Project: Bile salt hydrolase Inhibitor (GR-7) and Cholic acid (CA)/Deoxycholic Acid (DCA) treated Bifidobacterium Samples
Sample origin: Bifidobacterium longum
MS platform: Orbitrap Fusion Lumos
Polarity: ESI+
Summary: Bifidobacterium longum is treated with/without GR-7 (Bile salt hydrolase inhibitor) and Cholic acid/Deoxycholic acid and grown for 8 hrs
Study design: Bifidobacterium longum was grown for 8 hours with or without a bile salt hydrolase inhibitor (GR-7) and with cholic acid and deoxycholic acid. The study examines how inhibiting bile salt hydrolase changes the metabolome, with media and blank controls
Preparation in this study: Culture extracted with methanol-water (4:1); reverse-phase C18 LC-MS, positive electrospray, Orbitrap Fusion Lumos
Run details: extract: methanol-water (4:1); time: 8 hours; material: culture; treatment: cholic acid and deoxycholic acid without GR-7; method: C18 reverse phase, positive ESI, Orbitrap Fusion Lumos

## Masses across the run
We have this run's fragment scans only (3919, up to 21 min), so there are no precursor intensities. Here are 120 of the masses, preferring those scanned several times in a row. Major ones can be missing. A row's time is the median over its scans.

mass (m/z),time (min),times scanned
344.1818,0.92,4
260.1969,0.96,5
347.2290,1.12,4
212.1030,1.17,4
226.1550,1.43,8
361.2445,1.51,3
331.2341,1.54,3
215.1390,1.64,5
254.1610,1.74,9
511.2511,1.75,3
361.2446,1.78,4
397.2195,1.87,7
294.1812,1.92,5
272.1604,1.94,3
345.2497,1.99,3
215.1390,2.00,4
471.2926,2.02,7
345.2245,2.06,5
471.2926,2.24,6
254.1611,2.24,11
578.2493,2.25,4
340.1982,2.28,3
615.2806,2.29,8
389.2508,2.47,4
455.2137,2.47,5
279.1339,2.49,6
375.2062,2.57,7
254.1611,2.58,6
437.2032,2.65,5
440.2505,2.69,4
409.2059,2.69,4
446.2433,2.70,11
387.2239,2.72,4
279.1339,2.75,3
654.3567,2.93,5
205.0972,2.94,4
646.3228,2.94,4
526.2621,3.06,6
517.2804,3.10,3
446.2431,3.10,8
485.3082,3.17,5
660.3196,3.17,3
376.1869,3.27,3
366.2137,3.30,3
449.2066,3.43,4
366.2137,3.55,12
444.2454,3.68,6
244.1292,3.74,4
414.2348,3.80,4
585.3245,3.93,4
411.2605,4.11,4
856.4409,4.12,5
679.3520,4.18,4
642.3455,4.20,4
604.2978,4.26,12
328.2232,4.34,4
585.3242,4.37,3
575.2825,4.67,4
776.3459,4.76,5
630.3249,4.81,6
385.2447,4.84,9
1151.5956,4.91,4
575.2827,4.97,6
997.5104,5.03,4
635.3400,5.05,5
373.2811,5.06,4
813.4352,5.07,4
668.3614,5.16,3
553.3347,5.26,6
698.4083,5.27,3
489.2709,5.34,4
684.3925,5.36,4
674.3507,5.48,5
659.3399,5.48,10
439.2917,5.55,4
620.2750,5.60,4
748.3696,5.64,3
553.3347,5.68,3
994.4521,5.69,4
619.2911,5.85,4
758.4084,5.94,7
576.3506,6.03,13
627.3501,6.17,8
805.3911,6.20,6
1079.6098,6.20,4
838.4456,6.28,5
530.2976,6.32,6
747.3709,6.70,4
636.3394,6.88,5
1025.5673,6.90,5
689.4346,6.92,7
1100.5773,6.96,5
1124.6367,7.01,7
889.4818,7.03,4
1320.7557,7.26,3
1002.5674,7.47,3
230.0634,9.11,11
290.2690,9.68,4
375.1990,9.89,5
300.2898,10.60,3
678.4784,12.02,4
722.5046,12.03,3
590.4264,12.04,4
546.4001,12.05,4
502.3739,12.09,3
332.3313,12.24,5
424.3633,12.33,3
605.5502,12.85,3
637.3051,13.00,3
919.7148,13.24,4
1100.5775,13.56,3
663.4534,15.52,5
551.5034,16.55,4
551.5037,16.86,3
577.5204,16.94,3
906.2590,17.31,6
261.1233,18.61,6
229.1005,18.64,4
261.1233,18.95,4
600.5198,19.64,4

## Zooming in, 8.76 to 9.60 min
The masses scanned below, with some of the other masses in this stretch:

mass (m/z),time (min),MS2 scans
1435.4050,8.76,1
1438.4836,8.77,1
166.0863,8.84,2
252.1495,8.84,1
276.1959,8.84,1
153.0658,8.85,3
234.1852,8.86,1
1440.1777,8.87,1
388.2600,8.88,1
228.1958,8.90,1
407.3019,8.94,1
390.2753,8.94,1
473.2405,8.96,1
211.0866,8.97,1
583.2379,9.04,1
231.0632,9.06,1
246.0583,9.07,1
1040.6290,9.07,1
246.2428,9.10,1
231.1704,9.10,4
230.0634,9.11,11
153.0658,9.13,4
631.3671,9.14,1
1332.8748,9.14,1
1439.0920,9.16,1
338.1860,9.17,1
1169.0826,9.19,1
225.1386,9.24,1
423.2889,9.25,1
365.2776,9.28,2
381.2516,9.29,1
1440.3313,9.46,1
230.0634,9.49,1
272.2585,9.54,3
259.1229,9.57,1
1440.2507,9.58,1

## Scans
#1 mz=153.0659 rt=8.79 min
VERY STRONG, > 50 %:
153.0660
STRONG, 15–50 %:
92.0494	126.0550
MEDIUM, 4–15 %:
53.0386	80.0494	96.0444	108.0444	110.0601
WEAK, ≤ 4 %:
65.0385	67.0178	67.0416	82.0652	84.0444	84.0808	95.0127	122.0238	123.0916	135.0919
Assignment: N1-Methyl-2-pyridone-5-carboxamide, Cn1cc(C(N)=O)ccc1=O or a close isomer (C7H8N2O2, [M+H]+). Estimated probability 0.96.
Assigned peaks: 53.0386 C4H5+ | 65.0385 C5H5+ loss of C2H4N2O2 | 67.0178 C4H3O+ loss of C3H6N2O | 80.0494 C5H6N+ loss of C2H3NO2 | 82.0652 C5H8N+ loss of C2HNO2 | 84.0444 C4H6NO+ loss of C3H3NO | 92.0494 C6H6N+ loss of CH3NO2 | 95.0127 C5H3O2+ loss of C2H6N2 | 96.0444 C5H6NO+ loss of C2H3NO | 108.0444 C6H6NO+ loss of CH3NO | 110.0601 C6H8NO+ loss of HNCO | 122.0238 C6H4NO2+ loss of CH5N | 126.0550 C6H8NO2+ loss of HCN | 153.0660 precursor
Ranked candidates for C7H8N2O2 [M+H]+: 48% N1-Methyl-2-pyridone-5-carboxamide, Cn1cc(C(N)=O)ccc1=O | 52% something else

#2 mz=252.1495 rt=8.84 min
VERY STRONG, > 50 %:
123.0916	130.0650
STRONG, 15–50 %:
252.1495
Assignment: Likely formula C16H17N3 ([M+H]+, ion C16H18N3+). Estimated probability 0.99. Likely class: Indoles and derivatives.
Assigned peaks: 123.0916 C7H11N2+ | 130.0650 C9H8N+ | 252.1495 precursor

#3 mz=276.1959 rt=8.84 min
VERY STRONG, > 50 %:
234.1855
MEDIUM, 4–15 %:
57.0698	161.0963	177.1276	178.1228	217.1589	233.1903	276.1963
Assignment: The ion is C17H26NO2+. Estimated probability 0.93.
Assigned peaks: 57.0698 C4H9+ | 161.0963 C11H13O+ | 177.1276 C12H17O+ loss of C5H9NO | 178.1228 C11H16NO+ loss of C6H10O | 217.1589 C15H21O+ loss of C2H5NO | 233.1903 C16H25O+ loss of HNCO | 234.1855 C15H24NO+ loss of C2H2O | 276.1963 precursor

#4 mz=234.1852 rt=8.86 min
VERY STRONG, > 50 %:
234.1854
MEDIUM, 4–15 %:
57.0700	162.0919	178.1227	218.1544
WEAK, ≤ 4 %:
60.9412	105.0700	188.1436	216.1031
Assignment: The ion is C15H24NO+. Possibly formed in the source. Estimated probability 1.00.
Assigned peaks: 57.0700 C4H9+ | 105.0700 C8H9+ | 162.0919 C10H12NO+ loss of C5H12 | 178.1227 C11H16NO+ loss of C4H8 | 188.1436 C13H18N+ loss of C2H6O | 218.1544 C14H20NO+ loss of CH4 | 234.1854 precursor

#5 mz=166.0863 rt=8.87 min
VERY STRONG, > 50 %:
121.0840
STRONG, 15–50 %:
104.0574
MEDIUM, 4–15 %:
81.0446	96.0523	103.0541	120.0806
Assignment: The ion is C9H12NO2+. Much of the strong signal is not assigned to this ion.

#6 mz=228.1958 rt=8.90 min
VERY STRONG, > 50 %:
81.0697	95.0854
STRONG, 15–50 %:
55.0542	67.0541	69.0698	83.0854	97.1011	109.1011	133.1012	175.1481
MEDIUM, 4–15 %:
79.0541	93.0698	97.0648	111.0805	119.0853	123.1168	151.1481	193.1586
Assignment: The ion is C13H26NO2+. Estimated probability 1.00.
Assigned peaks: 55.0542 C4H7+ | 67.0541 C5H7+ | 69.0698 C5H9+ | 79.0541 C6H7+ | 81.0697 C6H9+ | 83.0854 C6H11+ | 93.0698 C7H9+ | 95.0854 C7H11+ | 97.0648 C6H9O+ | 97.1011 C7H13+ | 109.1011 C8H13+ | 111.0805 C7H11O+ | 119.0853 C9H11+ | 123.1168 C9H15+ | 133.1012 C10H13+ | 151.1481 C11H19+ loss of C2H7NO2 | 175.1481 C13H19+ loss of 2 H2O + NH3 | 193.1586 C13H21O+ loss of H2O + NH3

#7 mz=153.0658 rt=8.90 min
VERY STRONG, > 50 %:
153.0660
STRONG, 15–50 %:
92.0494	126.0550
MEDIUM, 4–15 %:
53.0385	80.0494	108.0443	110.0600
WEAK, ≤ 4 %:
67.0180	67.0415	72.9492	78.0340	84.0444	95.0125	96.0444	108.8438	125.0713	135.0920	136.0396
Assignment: [M+H]+ of C7H8N2O2; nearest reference Cn1ccc(=O)c(C(=N)O)c1, or a close isomer.
Assigned peaks: 53.0385 C4H5+ | 67.0180 C4H3O+ loss of C3H6N2O | 78.0340 C5H4N+ loss of C2H5NO2 | 80.0494 C5H6N+ loss of C2H3NO2 | 84.0444 C4H6NO+ loss of C3H3NO | 92.0494 C6H6N+ loss of CH3NO2 | 95.0125 C5H3O2+ loss of C2H6N2 | 108.0443 C6H6NO+ loss of CH3NO | 136.0396 C7H6NO2+ loss of NH3 | 153.0660 precursor

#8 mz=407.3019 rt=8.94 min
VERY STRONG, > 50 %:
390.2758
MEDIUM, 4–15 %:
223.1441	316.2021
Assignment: Best ion formula, uncertain: C22H39N4O3+. Estimated probability 0.76.
Assigned peaks: 223.1441 C12H19N2O2+ | 390.2758 C22H36N3O3+ loss of NH3

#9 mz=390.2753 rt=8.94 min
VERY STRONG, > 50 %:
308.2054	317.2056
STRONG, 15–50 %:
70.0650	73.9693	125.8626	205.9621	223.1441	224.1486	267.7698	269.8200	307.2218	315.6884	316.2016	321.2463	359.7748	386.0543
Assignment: Best ion formula, uncertain: C22H36N3O3+. This ion alone may not settle the call. Much of the strong signal is not assigned to this ion.

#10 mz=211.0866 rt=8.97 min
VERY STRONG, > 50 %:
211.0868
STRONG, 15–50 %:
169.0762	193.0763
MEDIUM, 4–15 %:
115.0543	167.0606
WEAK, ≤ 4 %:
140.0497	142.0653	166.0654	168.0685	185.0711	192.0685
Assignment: Putatively 1-acetyl beta carboline (C13H10N2O, [M+H]+): n1ccc2c([nH]c3ccccc32)c1C(C)=O Isomers are not excluded.
Assigned peaks: 166.0654 C12H8N+ loss of CH3NO | 167.0606 C11H7N2+ loss of C2H4O | 169.0762 C11H9N2+ loss of C2H2O | 185.0711 C11H9N2O+ loss of C2H2 | 192.0685 C13H8N2+• | 193.0763 C13H9N2+ loss of H2O | 211.0868 precursor

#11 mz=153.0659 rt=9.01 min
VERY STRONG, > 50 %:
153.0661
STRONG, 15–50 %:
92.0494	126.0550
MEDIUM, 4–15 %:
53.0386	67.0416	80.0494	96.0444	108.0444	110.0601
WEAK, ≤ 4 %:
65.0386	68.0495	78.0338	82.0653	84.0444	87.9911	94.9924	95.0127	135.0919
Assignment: N1-Methyl-2-pyridone-5-carboxamide, Cn1cc(C(N)=O)ccc1=O or a close isomer (C7H8N2O2, [M+H]+). Estimated probability 0.96.
Assigned peaks: 53.0386 C4H5+ | 65.0386 C5H5+ loss of C2H4N2O2 | 68.0495 C4H6N+ loss of C3H3NO2 | 78.0338 C5H4N+ loss of C2H5NO2 | 80.0494 C5H6N+ loss of C2H3NO2 | 82.0653 C5H8N+ loss of C2HNO2 | 84.0444 C4H6NO+ loss of C3H3NO | 92.0494 C6H6N+ loss of CH3NO2 | 95.0127 C5H3O2+ loss of C2H6N2 | 96.0444 C5H6NO+ loss of C2H3NO | 108.0444 C6H6NO+ loss of CH3NO | 110.0601 C6H8NO+ loss of HNCO | 126.0550 C6H8NO2+ loss of HCN | 153.0661 precursor
Ranked candidates for C7H8N2O2 [M+H]+: 47% N1-Methyl-2-pyridone-5-carboxamide, Cn1cc(C(N)=O)ccc1=O | 53% something else

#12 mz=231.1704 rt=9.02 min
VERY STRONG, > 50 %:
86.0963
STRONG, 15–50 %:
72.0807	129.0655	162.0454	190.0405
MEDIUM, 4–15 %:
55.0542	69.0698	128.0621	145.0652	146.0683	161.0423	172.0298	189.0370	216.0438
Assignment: Likely formula C11H22N2O3 ([M+H]+, ion C11H23N2O3+). Estimated probability 0.94.
Assigned peaks: 55.0542 C4H7+ | 69.0698 C5H9+ | 72.0807 C4H10N+ | 86.0963 C5H12N+ | 129.0655 C5H9N2O2+

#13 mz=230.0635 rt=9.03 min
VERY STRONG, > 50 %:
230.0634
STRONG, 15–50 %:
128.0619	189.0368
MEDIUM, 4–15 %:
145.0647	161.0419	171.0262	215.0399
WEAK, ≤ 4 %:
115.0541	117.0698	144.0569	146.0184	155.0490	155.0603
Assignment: The ion is C13H12NOS+. Estimated probability 1.00.
Assigned peaks: 115.0541 C9H7+ | 117.0698 C9H9+ | 128.0619 C10H8+• | 145.0647 C10H9O+ loss of C3H3NS | 155.0490 C11H7O+ loss of C2H5NS | 161.0419 C10H9S+ loss of C3H3NO | 171.0262 C11H7S+ loss of C2H5NO | 189.0368 C11H9OS+ loss of C2H3N | 215.0399 C12H9NOS+• | 230.0634 precursor

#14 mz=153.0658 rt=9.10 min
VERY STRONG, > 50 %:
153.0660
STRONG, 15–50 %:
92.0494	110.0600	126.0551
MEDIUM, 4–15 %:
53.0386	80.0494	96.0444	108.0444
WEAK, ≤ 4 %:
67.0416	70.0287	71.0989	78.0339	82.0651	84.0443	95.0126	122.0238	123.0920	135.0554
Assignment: C7H8N2O2, [M+H]+: N1-Methyl-2-pyridone-5-carboxamide or an isomer (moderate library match). Cn1cc(C(=N)O)ccc1=O.
Assigned peaks: 53.0386 C4H5+ | 70.0287 C3H4NO+ loss of C4H5NO | 78.0339 C5H4N+ loss of C2H5NO2 | 80.0494 C5H6N+ loss of C2H3NO2 | 82.0651 C5H8N+ loss of C2HNO2 | 84.0443 C4H6NO+ loss of C3H3NO | 92.0494 C6H6N+ loss of CH3NO2 | 108.0444 C6H6NO+ loss of CH3NO | 110.0600 C6H8NO+ loss of HNCO | 122.0238 C6H4NO2+ loss of CH5N | 135.0554 C7H7N2O+ loss of H2O | 153.0660 precursor

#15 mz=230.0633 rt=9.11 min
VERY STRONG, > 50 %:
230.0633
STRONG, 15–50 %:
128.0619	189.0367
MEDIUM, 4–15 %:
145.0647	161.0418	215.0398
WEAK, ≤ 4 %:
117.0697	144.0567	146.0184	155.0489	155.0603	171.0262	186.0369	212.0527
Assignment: The ion is C13H12NOS+. Estimated probability 1.00. Likely class: Benzothiazoles.
Assigned peaks: 117.0697 C9H9+ | 128.0619 C10H8+• | 145.0647 C10H9O+ loss of C3H3NS | 155.0489 C11H7O+ loss of C2H5NS | 161.0418 C10H9S+ loss of C3H3NO | 171.0262 C11H7S+ loss of C2H5NO | 186.0369 C11H8NS+ loss of C2H4O | 189.0367 C11H9OS+ loss of C2H3N | 212.0527 C13H10NS+ loss of H2O | 215.0398 C12H9NOS+• | 230.0633 precursor

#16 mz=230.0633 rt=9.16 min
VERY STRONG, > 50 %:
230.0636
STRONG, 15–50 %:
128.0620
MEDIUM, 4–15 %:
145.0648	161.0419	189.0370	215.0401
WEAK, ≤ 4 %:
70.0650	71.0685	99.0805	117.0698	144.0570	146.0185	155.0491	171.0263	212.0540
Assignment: The ion is C13H12NOS+. Estimated probability 1.00. Likely class: Benzothiazoles.
Assigned peaks: 117.0698 C9H9+ | 128.0620 C10H8+• | 145.0648 C10H9O+ loss of C3H3NS | 155.0491 C11H7O+ loss of C2H5NS | 161.0419 C10H9S+ loss of C3H3NO | 171.0263 C11H7S+ loss of C2H5NO | 189.0370 C11H9OS+ loss of C2H3N | 215.0401 C12H9NOS+• | 230.0636 precursor

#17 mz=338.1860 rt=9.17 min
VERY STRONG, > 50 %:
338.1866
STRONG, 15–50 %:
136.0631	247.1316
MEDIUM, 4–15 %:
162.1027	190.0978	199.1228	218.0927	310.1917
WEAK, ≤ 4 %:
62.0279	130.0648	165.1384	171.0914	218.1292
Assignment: Likely formula C20H23N3O2 ([M+H]+, ion C20H24N3O2+). Estimated probability 0.73.
Assigned peaks: 130.0648 C9H8N+ | 136.0631 C7H8N2O+• | 162.1027 C9H12N3+ | 165.1384 C10H17N2+ | 171.0914 C11H11N2+ | 190.0978 C10H12N3O+ | 199.1228 C13H15N2+ | 218.0927 C11H12N3O2+ | 218.1292 C12H16N3O+ | 247.1316 C13H17N3O2+• | 310.1917 C19H24N3O+ loss of CO | 338.1866 precursor

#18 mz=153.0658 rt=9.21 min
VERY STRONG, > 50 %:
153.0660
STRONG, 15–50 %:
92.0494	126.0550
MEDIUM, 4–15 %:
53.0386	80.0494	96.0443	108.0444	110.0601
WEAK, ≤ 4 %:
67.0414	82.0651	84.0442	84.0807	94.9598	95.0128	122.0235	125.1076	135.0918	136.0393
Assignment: Likely N1-Methyl-4-pyridone-3-carboxamide, Cn1ccc(=O)c(C(N)=O)c1 (C7H8N2O2, [M+H]+). Estimated probability 0.75.
Assigned peaks: 53.0386 C4H5+ | 80.0494 C5H6N+ loss of C2H3NO2 | 82.0651 C5H8N+ loss of C2HNO2 | 84.0442 C4H6NO+ loss of C3H3NO | 92.0494 C6H6N+ loss of CH3NO2 | 95.0128 C5H3O2+ loss of C2H6N2 | 96.0443 C5H6NO+ loss of C2H3NO | 108.0444 C6H6NO+ loss of CH3NO | 110.0601 C6H8NO+ loss of HNCO | 122.0235 C6H4NO2+ loss of CH5N | 126.0550 C6H8NO2+ loss of HCN | 136.0393 C7H6NO2+ loss of NH3 | 153.0660 precursor
Ranked candidates for C7H8N2O2 [M+H]+: 75% N1-Methyl-4-pyridone-3-carboxamide, Cn1ccc(=O)c(C(N)=O)c1 | 19% N1-Methyl-2-pyridone-5-carboxamide, Cn1cc(C(N)=O)ccc1=O | 6% something else

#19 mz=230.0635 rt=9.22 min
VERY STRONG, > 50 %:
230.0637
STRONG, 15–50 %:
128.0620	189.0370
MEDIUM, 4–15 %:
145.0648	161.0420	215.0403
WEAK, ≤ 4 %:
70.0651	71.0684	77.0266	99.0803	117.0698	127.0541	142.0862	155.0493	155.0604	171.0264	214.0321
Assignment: The ion is C13H12NOS+. Estimated probability 1.00. Likely class: Benzothiazoles.
Assigned peaks: 117.0698 C9H9+ | 127.0541 C10H7+ | 128.0620 C10H8+• | 145.0648 C10H9O+ loss of C3H3NS | 155.0493 C11H7O+ loss of C2H5NS | 161.0420 C10H9S+ loss of C3H3NO | 171.0264 C11H7S+ loss of C2H5NO | 189.0370 C11H9OS+ loss of C2H3N | 214.0321 C12H8NOS+ loss of CH4 | 215.0403 C12H9NOS+• | 230.0637 precursor

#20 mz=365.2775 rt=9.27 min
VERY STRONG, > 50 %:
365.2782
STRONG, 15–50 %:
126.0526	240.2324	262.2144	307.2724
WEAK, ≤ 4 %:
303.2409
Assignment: Lauramidopropyl betaine, CCCCCCCCCCCC(=O)NCCC[N+](C)(C)CC(=O)[O-] or a close isomer (C19H38N2O3, [M+Na]+). Estimated probability 0.94.
Assigned peaks: 126.0526 C4H9NNaO2+ | 240.2324 C15H30NO+ | 262.2144 C15H29NNaO+ | 303.2409 C17H32N2NaO+ loss of C2H6O2 | 307.2724 C17H36N2NaO+ loss of C2H2O2 | 365.2782 precursor

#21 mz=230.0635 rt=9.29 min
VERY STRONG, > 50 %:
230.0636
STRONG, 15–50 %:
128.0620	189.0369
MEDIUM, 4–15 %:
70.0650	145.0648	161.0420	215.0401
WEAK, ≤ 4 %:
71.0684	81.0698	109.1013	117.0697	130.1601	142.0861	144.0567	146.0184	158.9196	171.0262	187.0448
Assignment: The ion is C13H12NOS+. Estimated probability 1.00.
Assigned peaks: 117.0697 C9H9+ | 128.0620 C10H8+• | 144.0567 C10H8O+• | 145.0648 C10H9O+ loss of C3H3NS | 161.0420 C10H9S+ loss of C3H3NO | 171.0262 C11H7S+ loss of C2H5NO | 189.0369 C11H9OS+ loss of C2H3N | 215.0401 C12H9NOS+• | 230.0636 precursor

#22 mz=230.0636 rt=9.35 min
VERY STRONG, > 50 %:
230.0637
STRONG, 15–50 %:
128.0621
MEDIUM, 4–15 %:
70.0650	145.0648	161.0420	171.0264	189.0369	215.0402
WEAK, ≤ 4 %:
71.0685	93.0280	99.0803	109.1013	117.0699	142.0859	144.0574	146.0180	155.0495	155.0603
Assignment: The ion is C13H12NOS+. Estimated probability 1.00.
Assigned peaks: 117.0699 C9H9+ | 128.0621 C10H8+• | 144.0574 C10H8O+• | 145.0648 C10H9O+ loss of C3H3NS | 146.0180 C9H6S+• | 155.0495 C11H7O+ loss of C2H5NS | 161.0420 C10H9S+ loss of C3H3NO | 171.0264 C11H7S+ loss of C2H5NO | 189.0369 C11H9OS+ loss of C2H3N | 215.0402 C12H9NOS+• | 230.0637 precursor

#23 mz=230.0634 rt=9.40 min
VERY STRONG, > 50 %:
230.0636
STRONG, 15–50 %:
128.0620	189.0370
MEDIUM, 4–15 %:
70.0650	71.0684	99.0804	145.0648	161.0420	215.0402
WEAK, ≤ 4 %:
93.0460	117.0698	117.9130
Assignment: The ion is C13H12NOS+. Estimated probability 1.00.
Assigned peaks: 117.0698 C9H9+ | 128.0620 C10H8+• | 145.0648 C10H9O+ loss of C3H3NS | 161.0420 C10H9S+ loss of C3H3NO | 189.0370 C11H9OS+ loss of C2H3N | 215.0402 C12H9NOS+• | 230.0636 precursor

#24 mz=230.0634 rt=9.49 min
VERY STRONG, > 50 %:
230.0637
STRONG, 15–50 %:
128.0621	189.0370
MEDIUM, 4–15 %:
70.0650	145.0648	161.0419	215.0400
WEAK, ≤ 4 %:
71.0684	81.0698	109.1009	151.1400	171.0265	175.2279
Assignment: The ion is C13H12NOS+. Estimated probability 1.00.
Assigned peaks: 128.0621 C10H8+• | 145.0648 C10H9O+ loss of C3H3NS | 161.0419 C10H9S+ loss of C3H3NO | 171.0265 C11H7S+ loss of C2H5NO | 189.0370 C11H9OS+ loss of C2H3N | 215.0400 C12H9NOS+• | 230.0637 precursor

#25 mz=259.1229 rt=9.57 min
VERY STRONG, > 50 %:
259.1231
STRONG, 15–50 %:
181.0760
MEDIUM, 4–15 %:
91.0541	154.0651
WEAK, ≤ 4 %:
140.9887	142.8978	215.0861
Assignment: Likely formula C18H14N2 ([M+H]+, ion C18H15N2+). Estimated probability 0.98.
Assigned peaks: 91.0541 C7H7+ | 154.0651 C11H8N+ | 181.0760 C12H9N2+ loss of C6H6 | 215.0861 C17H11+ loss of CH4N2 | 259.1231 precursor
Ranked candidates for C18H14N2 [M+H]+: 16% 1-benzyl-9H-pyrido[3,4-b]indole, c1ccc(Cc2nccc3c2[nH]c2ccccc23)cc1 | 7% Marinoquinoline C, c1ccc(Cc2nc3ccccc3c3cc[nH]c23)cc1 | 77% something else

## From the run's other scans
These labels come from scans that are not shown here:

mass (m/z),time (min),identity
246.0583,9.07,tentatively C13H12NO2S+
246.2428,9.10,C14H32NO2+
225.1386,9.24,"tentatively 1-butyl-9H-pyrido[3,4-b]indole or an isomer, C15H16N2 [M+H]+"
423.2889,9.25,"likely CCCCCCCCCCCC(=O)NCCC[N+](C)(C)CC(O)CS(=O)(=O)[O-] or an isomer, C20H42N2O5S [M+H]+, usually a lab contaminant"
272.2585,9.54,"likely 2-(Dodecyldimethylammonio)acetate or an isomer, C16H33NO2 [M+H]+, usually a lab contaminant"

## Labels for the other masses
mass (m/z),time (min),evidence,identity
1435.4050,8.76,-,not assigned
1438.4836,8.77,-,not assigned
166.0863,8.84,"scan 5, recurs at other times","probably C9H12NO2+ (the spectrum may be mixed) (perhaps background, or a peak's tail)"
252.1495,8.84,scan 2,probably C16H17N3 [M+H]+
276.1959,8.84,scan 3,C17H26NO2+
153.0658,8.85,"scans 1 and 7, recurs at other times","N1-Methyl-2-pyridone-5-carboxamide or an isomer, C7H8N2O2 [M+H]+ (perhaps background, or a peak's tail)"
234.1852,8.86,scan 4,C15H24NO+
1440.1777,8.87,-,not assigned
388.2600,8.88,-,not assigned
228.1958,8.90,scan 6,C13H26NO2+
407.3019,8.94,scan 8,tentatively C22H39N4O3+
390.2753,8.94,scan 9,tentatively C22H36N3O3+ (the spectrum may be mixed)
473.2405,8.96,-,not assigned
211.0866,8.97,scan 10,"putatively 1-acetyl beta carboline, C13H10N2O [M+H]+"
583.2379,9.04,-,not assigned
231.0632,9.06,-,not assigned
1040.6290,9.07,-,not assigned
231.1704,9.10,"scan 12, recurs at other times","probably C11H22N2O3 [M+H]+ (perhaps background, or a peak's tail)"
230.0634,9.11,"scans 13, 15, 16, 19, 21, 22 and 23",C13H12NOS+
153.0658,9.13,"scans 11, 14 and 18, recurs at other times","N1-Methyl-2-pyridone-5-carboxamide or an isomer, C7H8N2O2 [M+H]+ (perhaps background, or a peak's tail)"
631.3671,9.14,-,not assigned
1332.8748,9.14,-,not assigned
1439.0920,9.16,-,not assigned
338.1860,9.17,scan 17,probably C20H23N3O2 [M+H]+
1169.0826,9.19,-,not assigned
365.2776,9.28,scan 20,"Lauramidopropyl betaine or an isomer, C19H38N2O3 [M+Na]+, usually a lab contaminant"
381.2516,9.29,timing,"probably [M+K]+ of the molecule that gives 365.2776 (Lauramidopropyl betaine or an isomer), usually a lab contaminant"
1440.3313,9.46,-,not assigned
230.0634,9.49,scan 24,C13H12NOS+
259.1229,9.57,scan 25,probably C18H14N2 [M+H]+
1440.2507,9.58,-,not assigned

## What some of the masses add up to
- At 9.28 min, 2 masses probably come from one molecule, Lauramidopropyl betaine or an isomer (C19H38N2O3), usually a lab contaminant: 365.2776 [M+Na]+ and 381.2516 [M+K]+.